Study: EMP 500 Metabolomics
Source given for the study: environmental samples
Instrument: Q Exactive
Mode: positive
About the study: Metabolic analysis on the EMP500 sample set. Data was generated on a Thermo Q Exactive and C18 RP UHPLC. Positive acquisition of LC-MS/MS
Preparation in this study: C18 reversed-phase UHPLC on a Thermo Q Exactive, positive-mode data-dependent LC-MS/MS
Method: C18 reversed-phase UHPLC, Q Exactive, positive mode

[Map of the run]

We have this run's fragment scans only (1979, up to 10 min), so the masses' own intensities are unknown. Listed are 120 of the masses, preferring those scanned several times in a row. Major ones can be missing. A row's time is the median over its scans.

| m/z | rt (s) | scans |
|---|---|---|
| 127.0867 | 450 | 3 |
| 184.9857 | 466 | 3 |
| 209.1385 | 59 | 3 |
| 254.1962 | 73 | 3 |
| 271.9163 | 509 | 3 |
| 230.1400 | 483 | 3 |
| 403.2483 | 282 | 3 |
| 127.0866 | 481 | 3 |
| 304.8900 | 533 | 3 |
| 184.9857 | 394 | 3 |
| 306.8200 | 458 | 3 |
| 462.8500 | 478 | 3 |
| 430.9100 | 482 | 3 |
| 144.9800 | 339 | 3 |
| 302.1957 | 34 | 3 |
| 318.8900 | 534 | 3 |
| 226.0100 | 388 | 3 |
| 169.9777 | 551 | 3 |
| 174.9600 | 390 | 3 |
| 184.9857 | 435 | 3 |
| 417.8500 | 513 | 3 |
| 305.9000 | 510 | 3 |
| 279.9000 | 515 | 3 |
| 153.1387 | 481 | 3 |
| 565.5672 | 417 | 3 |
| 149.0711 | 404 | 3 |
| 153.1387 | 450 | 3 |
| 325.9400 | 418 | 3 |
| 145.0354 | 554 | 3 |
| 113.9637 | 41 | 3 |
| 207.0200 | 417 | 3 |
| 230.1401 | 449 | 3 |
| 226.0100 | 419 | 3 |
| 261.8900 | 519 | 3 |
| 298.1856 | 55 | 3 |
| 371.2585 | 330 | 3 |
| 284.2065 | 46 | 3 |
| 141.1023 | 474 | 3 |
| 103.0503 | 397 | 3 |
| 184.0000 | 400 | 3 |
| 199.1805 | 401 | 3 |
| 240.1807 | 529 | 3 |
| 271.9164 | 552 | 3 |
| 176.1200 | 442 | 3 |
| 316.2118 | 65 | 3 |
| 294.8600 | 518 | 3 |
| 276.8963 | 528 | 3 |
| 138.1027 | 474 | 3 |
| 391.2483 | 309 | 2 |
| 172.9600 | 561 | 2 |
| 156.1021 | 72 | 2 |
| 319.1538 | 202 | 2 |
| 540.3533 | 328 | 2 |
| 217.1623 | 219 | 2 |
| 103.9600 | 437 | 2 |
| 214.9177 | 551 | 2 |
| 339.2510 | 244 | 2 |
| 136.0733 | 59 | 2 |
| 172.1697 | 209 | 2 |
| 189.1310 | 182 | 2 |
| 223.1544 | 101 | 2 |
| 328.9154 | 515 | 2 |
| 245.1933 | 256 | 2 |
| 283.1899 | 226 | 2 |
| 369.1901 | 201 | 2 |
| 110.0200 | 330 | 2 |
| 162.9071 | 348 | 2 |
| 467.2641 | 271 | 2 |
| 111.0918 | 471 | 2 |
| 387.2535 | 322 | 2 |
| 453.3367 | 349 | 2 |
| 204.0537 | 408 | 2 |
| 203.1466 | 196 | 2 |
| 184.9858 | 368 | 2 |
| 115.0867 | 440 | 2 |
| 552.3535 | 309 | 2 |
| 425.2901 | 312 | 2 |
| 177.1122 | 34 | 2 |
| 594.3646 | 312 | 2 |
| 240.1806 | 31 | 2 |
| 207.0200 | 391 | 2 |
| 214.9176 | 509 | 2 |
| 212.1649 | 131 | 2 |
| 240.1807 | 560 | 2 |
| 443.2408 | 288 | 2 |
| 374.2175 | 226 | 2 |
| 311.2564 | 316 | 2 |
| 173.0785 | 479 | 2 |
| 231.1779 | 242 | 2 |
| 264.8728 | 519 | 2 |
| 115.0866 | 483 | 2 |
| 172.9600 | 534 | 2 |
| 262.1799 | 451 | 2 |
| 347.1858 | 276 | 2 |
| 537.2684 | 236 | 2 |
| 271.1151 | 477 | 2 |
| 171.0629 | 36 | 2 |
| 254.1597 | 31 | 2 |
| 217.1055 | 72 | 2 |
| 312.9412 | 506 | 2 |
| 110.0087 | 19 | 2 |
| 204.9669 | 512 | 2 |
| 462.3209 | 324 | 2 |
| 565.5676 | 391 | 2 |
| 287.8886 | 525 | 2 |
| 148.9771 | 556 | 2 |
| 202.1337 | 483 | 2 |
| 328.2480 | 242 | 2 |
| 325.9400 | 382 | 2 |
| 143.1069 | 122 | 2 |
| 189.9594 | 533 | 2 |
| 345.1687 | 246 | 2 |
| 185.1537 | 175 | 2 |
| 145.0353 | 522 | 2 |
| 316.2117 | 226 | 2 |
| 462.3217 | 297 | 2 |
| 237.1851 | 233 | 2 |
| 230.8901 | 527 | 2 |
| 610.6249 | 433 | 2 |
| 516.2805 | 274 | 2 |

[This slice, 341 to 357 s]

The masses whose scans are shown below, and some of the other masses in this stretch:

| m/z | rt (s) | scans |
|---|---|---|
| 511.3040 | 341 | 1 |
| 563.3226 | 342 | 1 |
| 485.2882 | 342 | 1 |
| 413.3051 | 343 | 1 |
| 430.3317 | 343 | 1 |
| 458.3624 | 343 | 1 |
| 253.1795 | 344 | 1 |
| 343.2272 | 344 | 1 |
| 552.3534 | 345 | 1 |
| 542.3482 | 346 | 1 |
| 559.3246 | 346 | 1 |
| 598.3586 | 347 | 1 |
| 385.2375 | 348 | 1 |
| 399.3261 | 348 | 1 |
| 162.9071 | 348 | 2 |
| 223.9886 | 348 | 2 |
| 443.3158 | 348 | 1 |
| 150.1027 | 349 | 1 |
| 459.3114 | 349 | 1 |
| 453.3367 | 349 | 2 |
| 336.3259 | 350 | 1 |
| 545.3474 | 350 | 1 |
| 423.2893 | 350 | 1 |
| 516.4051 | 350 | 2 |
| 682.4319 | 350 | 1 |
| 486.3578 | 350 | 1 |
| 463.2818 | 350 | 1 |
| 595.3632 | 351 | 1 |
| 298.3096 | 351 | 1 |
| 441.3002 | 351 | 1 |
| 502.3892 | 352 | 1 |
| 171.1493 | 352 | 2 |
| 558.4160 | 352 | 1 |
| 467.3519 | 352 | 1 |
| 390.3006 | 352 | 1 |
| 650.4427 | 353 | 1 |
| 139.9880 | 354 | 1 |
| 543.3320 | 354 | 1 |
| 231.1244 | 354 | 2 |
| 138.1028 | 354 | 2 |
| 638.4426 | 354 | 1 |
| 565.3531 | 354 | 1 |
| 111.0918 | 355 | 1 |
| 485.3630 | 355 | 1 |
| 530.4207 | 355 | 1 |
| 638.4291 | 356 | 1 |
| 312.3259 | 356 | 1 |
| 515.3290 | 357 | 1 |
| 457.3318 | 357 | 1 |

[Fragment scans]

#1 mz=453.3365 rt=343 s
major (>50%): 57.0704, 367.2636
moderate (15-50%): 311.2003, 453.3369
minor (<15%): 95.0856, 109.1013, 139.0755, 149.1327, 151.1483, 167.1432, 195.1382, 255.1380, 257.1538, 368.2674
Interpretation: Ion formula C30H45O3+; adduct and structure open. Confidence 1.00.
Annotated peaks:
m/z 57.0704 C4H9+
m/z 109.1013 C8H13+
m/z 195.1382 C12H19O2+
m/z 311.2003 C21H27O2+ (loss of C9H18O)
m/z 367.2636 C25H35O2+ (loss of C5H10O)
m/z 453.3369 C30H45O3+ precursor

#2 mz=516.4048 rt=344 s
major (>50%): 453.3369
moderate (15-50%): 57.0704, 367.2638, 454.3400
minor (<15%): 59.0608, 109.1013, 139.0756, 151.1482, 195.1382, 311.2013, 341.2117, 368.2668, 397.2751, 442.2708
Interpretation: Ion C32H54NO4+, likely [M+NH4]+ of C32H50O4; structure open. Confidence 0.88.
Annotated peaks:
m/z 57.0704 C4H9+
m/z 195.1382 C12H19O2+
m/z 453.3369 C30H45O3+

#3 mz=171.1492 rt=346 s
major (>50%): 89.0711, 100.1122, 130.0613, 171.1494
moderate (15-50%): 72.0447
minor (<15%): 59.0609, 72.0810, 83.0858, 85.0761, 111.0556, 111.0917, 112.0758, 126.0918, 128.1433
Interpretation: Ion C9H19N2O+, likely [M+H]+ of C9H18N2O; structure open. Confidence 0.91.
Annotated peaks:
m/z 59.0609 C2H7N2+ (loss of C7H12O)
m/z 72.0447 C3H6NO+ (loss of C6H13N)
m/z 72.0810 C4H10N+ (loss of C5H9NO)
m/z 83.0858 C6H11+ (loss of C3H8N2O)
m/z 85.0761 C4H9N2+ (loss of C5H10O)
m/z 89.0711 C3H9N2O+ (loss of C6H10)
m/z 100.1122 C6H14N+ (loss of C3H5NO)
m/z 111.0917 C6H11N2+ (loss of C3H8O)
m/z 112.0758 C6H10NO+ (loss of C3H9N)
m/z 126.0918 C7H12NO+ (loss of C2H7N)
m/z 128.1433 C8H18N+ (loss of HNCO)
m/z 171.1494 C9H19N2O+ precursor

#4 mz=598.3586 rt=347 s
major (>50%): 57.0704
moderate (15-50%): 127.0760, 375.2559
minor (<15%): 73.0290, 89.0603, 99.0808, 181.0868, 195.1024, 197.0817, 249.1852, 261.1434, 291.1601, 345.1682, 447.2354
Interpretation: Tentative composition C31H52NO10+. The call may need more than this one scan. Confidence 0.58.
Annotated peaks:
m/z 57.0704 C4H9+
m/z 73.0290 C3H5O2+
m/z 89.0603 C4H9O2+
m/z 99.0808 C6H11O+
m/z 127.0760 C7H11O2+
m/z 181.0868 C10H13O3+
m/z 195.1024 C11H15O3+
m/z 197.0817 C10H13O4+
m/z 249.1852 C16H25O2+
m/z 291.1601 C17H23O4+
m/z 375.2559 C23H35O4+
Possible structures for C31H48O10 [M+NH4]+ (probability):
CC(C)(c1ccc(OCCOCCOCCOCCO)cc1)c1ccc(OCCOCCOCCOCCO)cc1: 0.20
CCC(c1ccc(OCCOCCOCCOCCO)cc1)c1ccc(OCCOCCOCCOCCO)cc1: 0.04
something else: 0.76

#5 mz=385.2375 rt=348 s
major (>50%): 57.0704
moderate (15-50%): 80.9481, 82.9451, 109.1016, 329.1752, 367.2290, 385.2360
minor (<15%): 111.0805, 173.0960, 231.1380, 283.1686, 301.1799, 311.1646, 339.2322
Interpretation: Ion formula C24H33O4+; adduct and structure open. Confidence 0.97.
Annotated peaks:
m/z 57.0704 C4H9+
m/z 109.1016 C8H13+
m/z 111.0805 C7H11O+
m/z 173.0960 C12H13O+
m/z 231.1380 C15H19O2+ (loss of C9H14O2)
m/z 283.1686 C19H23O2+ (loss of C5H10O2)
m/z 301.1799 C19H25O3+ (loss of C5H8O)
m/z 311.1646 C20H23O3+ (loss of C4H10O)
m/z 329.1752 C20H25O4+ (loss of C4H8)
m/z 339.2322 C23H31O2+ (loss of CH2O2)
m/z 367.2290 C24H31O3+ (loss of H2O)
m/z 385.2360 C24H33O4+ precursor

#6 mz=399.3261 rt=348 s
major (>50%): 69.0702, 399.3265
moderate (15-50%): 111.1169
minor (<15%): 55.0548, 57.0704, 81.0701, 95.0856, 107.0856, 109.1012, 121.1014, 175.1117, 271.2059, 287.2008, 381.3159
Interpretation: Ion C27H43O2+, likely [M+H]+ of C27H42O2; structure open. Confidence 0.92. Likely class: Steroids and steroid derivatives.
Annotated peaks:
m/z 55.0548 C4H7+
m/z 57.0704 C4H9+
m/z 69.0702 C5H9+
m/z 81.0701 C6H9+
m/z 95.0856 C7H11+
m/z 107.0856 C8H11+
m/z 109.1012 C8H13+
m/z 111.1169 C8H15+
m/z 121.1014 C9H13+
m/z 175.1117 C12H15O+
m/z 271.2059 C19H27O+ (loss of C8H16O)
m/z 287.2008 C19H27O2+ (loss of C8H16)
m/z 381.3159 C27H41O+ (loss of H2O)
m/z 399.3265 C27H43O2+ precursor

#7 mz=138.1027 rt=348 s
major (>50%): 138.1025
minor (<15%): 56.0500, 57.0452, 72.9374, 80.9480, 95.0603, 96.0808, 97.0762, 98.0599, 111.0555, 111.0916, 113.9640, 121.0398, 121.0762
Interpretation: Tentative composition C7H12N3+. Confidence 0.80.
Annotated peaks:
m/z 56.0500 C3H6N+ (loss of C4H6N2)
m/z 57.0452 C2H5N2+ (loss of C5H7N)
m/z 95.0603 C5H7N2+ (loss of C2H5N)
m/z 96.0808 C6H10N+ (loss of CH2N2)
m/z 97.0762 C5H9N2+ (loss of C2H3N)
m/z 111.0916 C6H11N2+ (loss of HCN)
m/z 121.0762 C7H9N2+ (loss of NH3)
m/z 138.1025 C7H12N3+ precursor

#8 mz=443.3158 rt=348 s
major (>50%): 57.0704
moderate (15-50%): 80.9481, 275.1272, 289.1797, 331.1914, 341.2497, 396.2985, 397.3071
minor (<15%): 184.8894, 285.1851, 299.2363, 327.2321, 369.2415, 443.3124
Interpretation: Ion C28H43O4+, likely [M+H]+ of C28H42O4; structure open. Confidence 0.92.
Annotated peaks:
m/z 57.0704 C4H9+
m/z 275.1272 C16H19O4+ (loss of C12H24)
m/z 285.1851 C19H25O2+ (loss of C9H18O2)
m/z 289.1797 C18H25O3+ (loss of C10H18O)
m/z 299.2363 C21H31O+ (loss of C7H12O3)
m/z 327.2321 C22H31O2+ (loss of C6H12O2)
m/z 331.1914 C20H27O4+ (loss of C8H16)
m/z 341.2497 C23H33O2+ (loss of C5H10O2)
m/z 369.2415 C24H33O3+ (loss of C4H10O)
m/z 443.3124 C28H43O4+ precursor

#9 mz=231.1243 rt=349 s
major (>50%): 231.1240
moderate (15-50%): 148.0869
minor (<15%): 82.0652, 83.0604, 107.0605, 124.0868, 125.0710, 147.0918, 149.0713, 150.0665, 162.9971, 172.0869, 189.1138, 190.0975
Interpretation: Ion formula C12H15N4O+; adduct and structure open. Confidence 1.00.
Annotated peaks:
m/z 82.0652 C5H8N+ (loss of C7H7N3O)
m/z 83.0604 C4H7N2+ (loss of C8H8N2O)
m/z 107.0605 C6H7N2+ (loss of C6H8N2O)
m/z 124.0868 C6H10N3+ (loss of C6H5NO)
m/z 125.0710 C6H9N2O+ (loss of C6H6N2)
m/z 147.0918 C9H11N2+ (loss of C3H4N2O)
m/z 148.0869 C8H10N3+ (loss of C4H5NO)
m/z 149.0713 C8H9N2O+ (loss of C4H6N2)
m/z 150.0665 C7H8N3O+ (loss of C5H7N)
m/z 172.0869 C10H10N3+ (loss of C2H5NO)
m/z 189.1138 C10H13N4+ (loss of C2H2O)
m/z 190.0975 C10H12N3O+ (loss of C2H3N)
m/z 231.1240 C12H15N4O+ precursor

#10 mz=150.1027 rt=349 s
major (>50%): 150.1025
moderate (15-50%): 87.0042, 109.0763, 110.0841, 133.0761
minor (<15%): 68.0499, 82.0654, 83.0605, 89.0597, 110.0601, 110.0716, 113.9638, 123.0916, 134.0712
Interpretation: Ion formula C8H12N3+; adduct and structure open. Confidence 0.98.
Annotated peaks:
m/z 68.0499 C4H6N+ (loss of C4H6N2)
m/z 82.0654 C5H8N+ (loss of C3H4N2)
m/z 83.0605 C4H7N2+ (loss of C4H5N)
m/z 109.0763 C6H9N2+ (loss of C2H3N)
m/z 110.0716 C5H8N3+ (loss of C3H4)
m/z 123.0916 C7H11N2+ (loss of HCN)
m/z 133.0761 C8H9N2+ (loss of NH3)
m/z 134.0712 C7H8N3+ (loss of CH4)
m/z 150.1025 C8H12N3+ precursor

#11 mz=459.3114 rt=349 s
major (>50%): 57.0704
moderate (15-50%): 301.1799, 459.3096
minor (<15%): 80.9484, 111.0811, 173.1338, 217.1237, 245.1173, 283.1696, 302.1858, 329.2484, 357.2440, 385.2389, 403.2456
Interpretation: Tentative composition C28H43O5+. Confidence 0.54.
Annotated peaks:
m/z 57.0704 C4H9+
m/z 245.1173 C15H17O3+
m/z 301.1799 C19H25O3+ (loss of C9H18O2)
m/z 329.2484 C22H33O2+ (loss of C6H10O3)
m/z 357.2440 C23H33O3+ (loss of C5H10O2)
m/z 459.3096 C28H43O5+ precursor

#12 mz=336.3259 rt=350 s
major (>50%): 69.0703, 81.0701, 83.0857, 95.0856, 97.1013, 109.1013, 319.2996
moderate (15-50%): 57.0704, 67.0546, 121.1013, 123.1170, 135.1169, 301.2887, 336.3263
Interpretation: Tentatively the lipid FA 22:2 amide (C22H41NO, [M+H]+). Confidence 0.61.
Annotated peaks:
m/z 57.0704 C4H9+
m/z 67.0546 C5H7+
m/z 69.0703 C5H9+
m/z 81.0701 C6H9+
m/z 83.0857 C6H11+
m/z 95.0856 C7H11+
m/z 97.1013 C7H13+
m/z 109.1013 C8H13+
m/z 121.1013 C9H13+
m/z 123.1170 C9H15+
m/z 135.1169 C10H15+
m/z 301.2887 C22H37+ (loss of H2O + NH3)
m/z 319.2996 C22H39O+ (loss of NH3)
m/z 336.3263 C22H42NO+ precursor

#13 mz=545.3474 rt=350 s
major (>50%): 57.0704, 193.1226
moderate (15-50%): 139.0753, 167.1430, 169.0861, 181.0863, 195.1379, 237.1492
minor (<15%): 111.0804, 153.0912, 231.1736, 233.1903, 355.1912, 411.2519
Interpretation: Tentative composition C32H49O7+. Confidence 0.84.
Annotated peaks:
m/z 57.0704 C4H9+
m/z 111.0804 C7H11O+
m/z 139.0753 C8H11O2+
m/z 153.0912 C9H13O2+
m/z 167.1430 C11H19O+
m/z 169.0861 C9H13O3+
m/z 181.0863 C10H13O3+
m/z 193.1226 C12H17O2+
m/z 195.1379 C12H19O2+
m/z 231.1736 C16H23O+
m/z 233.1903 C16H25O+
m/z 237.1492 C14H21O3+
m/z 355.1912 C22H27O4+ (loss of C10H22O3)
m/z 411.2519 C26H35O4+ (loss of C6H14O3)

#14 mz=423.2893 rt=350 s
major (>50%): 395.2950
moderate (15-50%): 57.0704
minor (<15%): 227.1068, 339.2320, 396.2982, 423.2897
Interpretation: Tentative composition C28H39O3+. Confidence 0.82.
Annotated peaks:
m/z 57.0704 C4H9+
m/z 395.2950 C27H39O2+ (loss of CO)
m/z 423.2897 C28H39O3+ precursor

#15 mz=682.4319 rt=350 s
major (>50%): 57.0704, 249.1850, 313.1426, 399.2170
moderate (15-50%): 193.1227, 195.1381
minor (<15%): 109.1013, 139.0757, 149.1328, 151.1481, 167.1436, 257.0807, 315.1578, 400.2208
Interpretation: Tentative formulas, best first: C40H60NO8+, score 0.19. By mass alone: 151.1481 C11H19+, 149.1328 C11H17+, 109.1013 C8H13+, 57.0704 C4H9+.

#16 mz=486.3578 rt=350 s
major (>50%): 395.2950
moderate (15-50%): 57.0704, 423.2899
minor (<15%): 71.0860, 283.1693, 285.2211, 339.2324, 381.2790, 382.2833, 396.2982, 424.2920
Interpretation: Ion C30H48NO4+, likely [M+NH4]+ of C30H44O4; structure open. Confidence 0.74.
Annotated peaks:
m/z 57.0704 C4H9+
m/z 283.1693 C19H23O2+
m/z 339.2324 C23H31O2+ (loss of C7H17NO2)
m/z 395.2950 C27H39O2+ (loss of C3H9NO2)
m/z 423.2899 C28H39O3+

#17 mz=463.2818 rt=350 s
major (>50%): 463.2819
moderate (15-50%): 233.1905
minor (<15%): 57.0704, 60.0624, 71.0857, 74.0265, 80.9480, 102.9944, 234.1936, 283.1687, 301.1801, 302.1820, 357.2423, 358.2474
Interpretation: Ion C28H40NaO4+, likely [M+Na]+ of C28H40O4; structure open. Confidence 0.91. Likely class: Benzene and substituted derivatives. This ion alone may not settle the call.
Annotated peaks:
m/z 57.0704 C4H9+
m/z 71.0857 C5H11+
m/z 233.1905 C16H25O+
m/z 301.1801 C19H25O3+ (loss of C9H15NaO)
m/z 358.2474 C21H35NaO3+•
m/z 463.2819 C28H40NaO4+ precursor

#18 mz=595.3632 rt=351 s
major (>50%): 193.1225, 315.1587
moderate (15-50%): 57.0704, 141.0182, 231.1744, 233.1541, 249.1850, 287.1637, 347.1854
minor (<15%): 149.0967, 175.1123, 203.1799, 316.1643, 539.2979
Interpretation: Tentative formulas, best first: C36H51O7+, score 0.41. By mass alone: 149.0967 C10H13O+, 57.0704 C4H9+.

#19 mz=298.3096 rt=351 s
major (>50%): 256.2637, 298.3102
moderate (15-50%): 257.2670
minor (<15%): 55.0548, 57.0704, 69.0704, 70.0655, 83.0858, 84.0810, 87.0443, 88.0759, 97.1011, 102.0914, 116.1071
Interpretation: Ion C19H40NO+, likely [M+H]+ of C19H39NO; structure open. Confidence 0.94. Likely class: Fatty Acyls.
Annotated peaks:
m/z 57.0704 C4H9+
m/z 69.0704 C5H9+
m/z 70.0655 C4H8N+
m/z 83.0858 C6H11+
m/z 84.0810 C5H10N+
m/z 97.1011 C7H13+
m/z 102.0914 C5H12NO+ (loss of C14H28)
m/z 116.1071 C6H14NO+ (loss of C13H26)
m/z 256.2637 C16H34NO+ (loss of C3H6)
m/z 298.3102 C19H40NO+ precursor

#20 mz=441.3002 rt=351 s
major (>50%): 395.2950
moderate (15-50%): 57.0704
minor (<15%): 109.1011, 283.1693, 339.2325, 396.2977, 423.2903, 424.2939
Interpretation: Appears at about the same time as scan 17, and together they fit one molecule, C28H40O4, as [M+Na]+ there and [M+H]+ here. So this ion is probably C28H41O4+.
Annotated peaks:
m/z 57.0704 C4H9+
m/z 283.1693 C19H23O2+ (loss of C9H18O2)
m/z 339.2325 C23H31O2+ (loss of C5H10O2)
m/z 395.2950 C27H39O2+ (loss of CH2O2)
m/z 423.2903 C28H39O3+ (loss of H2O)

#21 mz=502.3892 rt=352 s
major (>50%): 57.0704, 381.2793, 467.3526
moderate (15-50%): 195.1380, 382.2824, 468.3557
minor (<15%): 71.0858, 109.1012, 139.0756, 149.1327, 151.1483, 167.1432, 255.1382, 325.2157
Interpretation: Ion C31H52NO4+, likely [M+NH4]+ of C31H48O4; structure open. Confidence 0.87.
Annotated peaks:
m/z 57.0704 C4H9+
m/z 71.0858 C5H11+
m/z 109.1012 C8H13+
m/z 139.0756 C8H11O2+
m/z 149.1327 C11H17+
m/z 151.1483 C11H19+
m/z 167.1432 C11H19O+
m/z 195.1380 C12H19O2+
m/z 255.1382 C17H19O2+
m/z 467.3526 C31H47O3+ (loss of H2O + NH3)

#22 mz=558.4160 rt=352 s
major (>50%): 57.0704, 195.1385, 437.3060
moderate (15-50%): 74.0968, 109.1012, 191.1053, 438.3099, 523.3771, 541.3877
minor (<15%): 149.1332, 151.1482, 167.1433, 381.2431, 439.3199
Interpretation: Mass differences fit NH3 to 541.3877, H2O + NH3 to 523.3771. By mass alone: 151.1482 C11H19+, 149.1332 C11H17+, 109.1012 C8H13+, 74.0968 C4H12N+, 57.0704 C4H9+.

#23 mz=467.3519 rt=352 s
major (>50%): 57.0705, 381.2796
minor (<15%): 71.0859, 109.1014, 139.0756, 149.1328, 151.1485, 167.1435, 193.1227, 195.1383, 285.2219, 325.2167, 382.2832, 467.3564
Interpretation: Appears at about the same time as scan 21, and together they fit one molecule, C31H48O4, as [M+NH4]+ there and [M+H-H2O]+ here. The ion is then C31H47O3+.
Annotated peaks:
m/z 57.0705 C4H9+
m/z 71.0859 C5H11+
m/z 109.1014 C8H13+
m/z 139.0756 C8H11O2+
m/z 149.1328 C11H17+
m/z 151.1485 C11H19+
m/z 167.1435 C11H19O+
m/z 193.1227 C12H17O2+
m/z 195.1383 C12H19O2+
m/z 325.2167 C22H29O2+ (loss of C9H18O)
m/z 381.2796 C26H37O2+ (loss of C5H10O)
m/z 467.3564 C31H47O3+ precursor

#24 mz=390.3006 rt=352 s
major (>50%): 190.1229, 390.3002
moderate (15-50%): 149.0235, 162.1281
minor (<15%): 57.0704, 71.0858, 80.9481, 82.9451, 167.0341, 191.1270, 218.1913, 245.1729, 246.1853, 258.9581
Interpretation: Tentative composition C24H40NO3+. Confidence 0.82.
Annotated peaks:
m/z 57.0704 C4H9+
m/z 71.0858 C5H11+
m/z 149.0235 C8H5O3+
m/z 162.1281 C11H16N+
m/z 190.1229 C12H16NO+
m/z 218.1913 C15H24N+ (loss of C9H16O3)
m/z 246.1853 C16H24NO+ (loss of C8H16O2)
m/z 390.3002 C24H40NO3+ precursor

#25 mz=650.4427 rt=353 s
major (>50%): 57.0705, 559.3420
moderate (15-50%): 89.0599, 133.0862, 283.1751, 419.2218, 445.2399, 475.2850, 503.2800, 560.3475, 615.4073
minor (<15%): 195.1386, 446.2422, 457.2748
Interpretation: Ion C40H60NO6+, likely [M+NH4]+ of C40H56O6; structure open. This scan alone may not settle the call. Confidence 0.78.
Annotated peaks:
m/z 57.0705 C4H9+
m/z 195.1386 C12H19O2+
m/z 419.2218 C27H31O4+
m/z 475.2850 C31H39O4+ (loss of C9H21NO2)
m/z 615.4073 C40H55O5+ (loss of H2O + NH3)

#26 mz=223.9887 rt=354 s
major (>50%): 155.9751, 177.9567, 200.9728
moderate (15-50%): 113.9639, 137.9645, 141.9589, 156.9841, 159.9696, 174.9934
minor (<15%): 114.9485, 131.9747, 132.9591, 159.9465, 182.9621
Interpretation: Reads as inorganic or metal-containing ion. Confidence 0.80.

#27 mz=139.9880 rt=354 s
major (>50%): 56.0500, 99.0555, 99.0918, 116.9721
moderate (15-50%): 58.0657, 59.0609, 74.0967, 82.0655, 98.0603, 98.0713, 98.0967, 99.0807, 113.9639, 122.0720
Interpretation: Not annotated.

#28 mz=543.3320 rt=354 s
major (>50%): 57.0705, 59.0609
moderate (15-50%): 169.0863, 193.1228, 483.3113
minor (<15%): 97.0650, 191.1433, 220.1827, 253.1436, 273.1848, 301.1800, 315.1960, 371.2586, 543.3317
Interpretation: Mass differences fit C2H4O2 to 483.3113. By mass alone: 59.0609 C2H7N2+, 57.0705 C4H9+.

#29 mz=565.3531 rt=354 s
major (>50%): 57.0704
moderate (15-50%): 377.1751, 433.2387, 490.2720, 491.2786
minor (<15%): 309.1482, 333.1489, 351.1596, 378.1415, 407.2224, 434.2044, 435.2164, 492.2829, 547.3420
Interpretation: Mass differences fit H2O to 547.3420. By mass alone: 57.0704 C4H9+.

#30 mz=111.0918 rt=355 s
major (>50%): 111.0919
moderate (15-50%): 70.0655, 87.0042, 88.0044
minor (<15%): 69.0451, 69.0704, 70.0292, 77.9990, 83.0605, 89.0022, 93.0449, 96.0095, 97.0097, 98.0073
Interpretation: Ion formula C6H11N2+; adduct and structure open. This scan alone may not settle the call.

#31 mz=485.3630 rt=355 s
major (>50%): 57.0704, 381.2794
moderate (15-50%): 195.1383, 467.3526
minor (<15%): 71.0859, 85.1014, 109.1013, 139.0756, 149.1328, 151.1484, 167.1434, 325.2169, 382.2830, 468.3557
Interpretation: Comes out with scan 21, and together they fit one molecule, C31H48O4, as [M+NH4]+ there and [M+H]+ here. So this ion is probably C31H49O4+.
Annotated peaks:
m/z 57.0704 C4H9+
m/z 71.0859 C5H11+
m/z 85.1014 C6H13+
m/z 109.1013 C8H13+
m/z 139.0756 C8H11O2+
m/z 149.1328 C11H17+
m/z 151.1484 C11H19+
m/z 167.1434 C11H19O+
m/z 195.1383 C12H19O2+
m/z 325.2169 C22H29O2+ (loss of C9H20O2)
m/z 381.2794 C26H37O2+ (loss of C5H12O2)
m/z 467.3526 C31H47O3+ (loss of H2O)

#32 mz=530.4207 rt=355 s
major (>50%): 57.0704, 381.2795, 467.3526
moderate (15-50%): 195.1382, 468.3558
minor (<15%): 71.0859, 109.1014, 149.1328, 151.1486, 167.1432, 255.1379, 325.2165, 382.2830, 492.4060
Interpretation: Ion C33H56NO4+, likely [M+NH4]+ of C33H52O4; structure open. Confidence 0.88.
Annotated peaks:
m/z 57.0704 C4H9+
m/z 71.0859 C5H11+
m/z 109.1014 C8H13+
m/z 151.1486 C11H19+
m/z 167.1432 C11H19O+
m/z 195.1382 C12H19O2+
m/z 467.3526 C31H47O3+
m/z 492.4060 C30H54NO4+ (loss of C3H2)

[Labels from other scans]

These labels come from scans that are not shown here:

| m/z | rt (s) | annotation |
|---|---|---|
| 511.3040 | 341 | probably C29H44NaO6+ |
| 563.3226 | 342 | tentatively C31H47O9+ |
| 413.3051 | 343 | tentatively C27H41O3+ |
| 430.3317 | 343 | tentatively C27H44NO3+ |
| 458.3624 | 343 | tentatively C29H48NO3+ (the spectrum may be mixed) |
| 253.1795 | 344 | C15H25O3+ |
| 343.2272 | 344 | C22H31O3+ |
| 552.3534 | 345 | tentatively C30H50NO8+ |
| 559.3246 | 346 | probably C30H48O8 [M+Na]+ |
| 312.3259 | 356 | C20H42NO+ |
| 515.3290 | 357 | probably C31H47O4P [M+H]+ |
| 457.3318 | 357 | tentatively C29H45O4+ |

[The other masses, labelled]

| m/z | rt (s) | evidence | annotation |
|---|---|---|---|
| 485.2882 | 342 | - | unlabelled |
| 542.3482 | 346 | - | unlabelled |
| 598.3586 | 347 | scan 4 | tentatively C31H52NO10+ |
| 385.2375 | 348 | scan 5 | C24H33O4+ |
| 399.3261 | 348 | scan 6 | probably C27H42O2 [M+H]+ |
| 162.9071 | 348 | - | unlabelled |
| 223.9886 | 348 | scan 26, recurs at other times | probably an inorganic or metal-containing ion (perhaps background, or a peak's tail) |
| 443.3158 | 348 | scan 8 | probably C28H42O4 [M+H]+ |
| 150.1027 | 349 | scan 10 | C8H12N3+ |
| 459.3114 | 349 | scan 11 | tentatively C28H43O5+ |
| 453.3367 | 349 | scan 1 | C30H45O3+ |
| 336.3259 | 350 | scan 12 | tentatively FA 22:2 amide, C22H41NO [M+H]+, usually a lab contaminant |
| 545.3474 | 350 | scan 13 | tentatively C32H49O7+ |
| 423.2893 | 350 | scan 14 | tentatively C28H39O3+ |
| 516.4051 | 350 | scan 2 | probably C32H50O4 [M+NH4]+ |
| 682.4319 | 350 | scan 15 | unlabelled |
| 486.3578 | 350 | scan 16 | probably C30H44O4 [M+NH4]+ |
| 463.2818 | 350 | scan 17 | probably C28H40O4 [M+Na]+ |
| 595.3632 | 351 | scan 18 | unlabelled |
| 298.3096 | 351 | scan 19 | probably C19H39NO [M+H]+ |
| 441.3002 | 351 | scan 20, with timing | probably [M+H]+ of the molecule that gives 463.2818 (C28H40O4) |
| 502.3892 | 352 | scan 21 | probably C31H48O4 [M+NH4]+ |
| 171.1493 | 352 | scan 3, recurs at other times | probably C9H18N2O [M+H]+ (perhaps background, or a peak's tail) |
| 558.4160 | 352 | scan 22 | unlabelled |
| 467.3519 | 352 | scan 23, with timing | probably [M+H-H2O]+ of the molecule that gives 502.3892 (C31H48O4) |
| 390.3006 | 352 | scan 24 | tentatively C24H40NO3+ |
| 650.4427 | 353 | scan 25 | probably C40H56O6 [M+NH4]+ |
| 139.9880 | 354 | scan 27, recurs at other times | unlabelled (perhaps background, or a peak's tail) |
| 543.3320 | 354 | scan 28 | unlabelled |
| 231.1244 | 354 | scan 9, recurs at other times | C12H15N4O+ (perhaps background, or a peak's tail) |
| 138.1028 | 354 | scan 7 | tentatively C7H12N3+ |
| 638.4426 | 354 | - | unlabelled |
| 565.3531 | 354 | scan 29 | unlabelled |
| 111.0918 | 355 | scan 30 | probably C6H11N2+ |
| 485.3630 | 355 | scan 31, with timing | probably [M+H]+ of the molecule that gives 502.3892 (C31H48O4) |
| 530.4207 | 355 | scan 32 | probably C33H52O4 [M+NH4]+ |
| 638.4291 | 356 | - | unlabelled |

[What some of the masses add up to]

- At 350 s, 2 masses probably come from one molecule, C28H40O4: 463.2818 [M+Na]+ and 441.3002 [M+H]+.
- At 352 s, 3 masses probably come from one molecule, C31H48O4: 502.3892 [M+NH4]+, 485.3630 [M+H]+ and 467.3519 [M+H-H2O]+.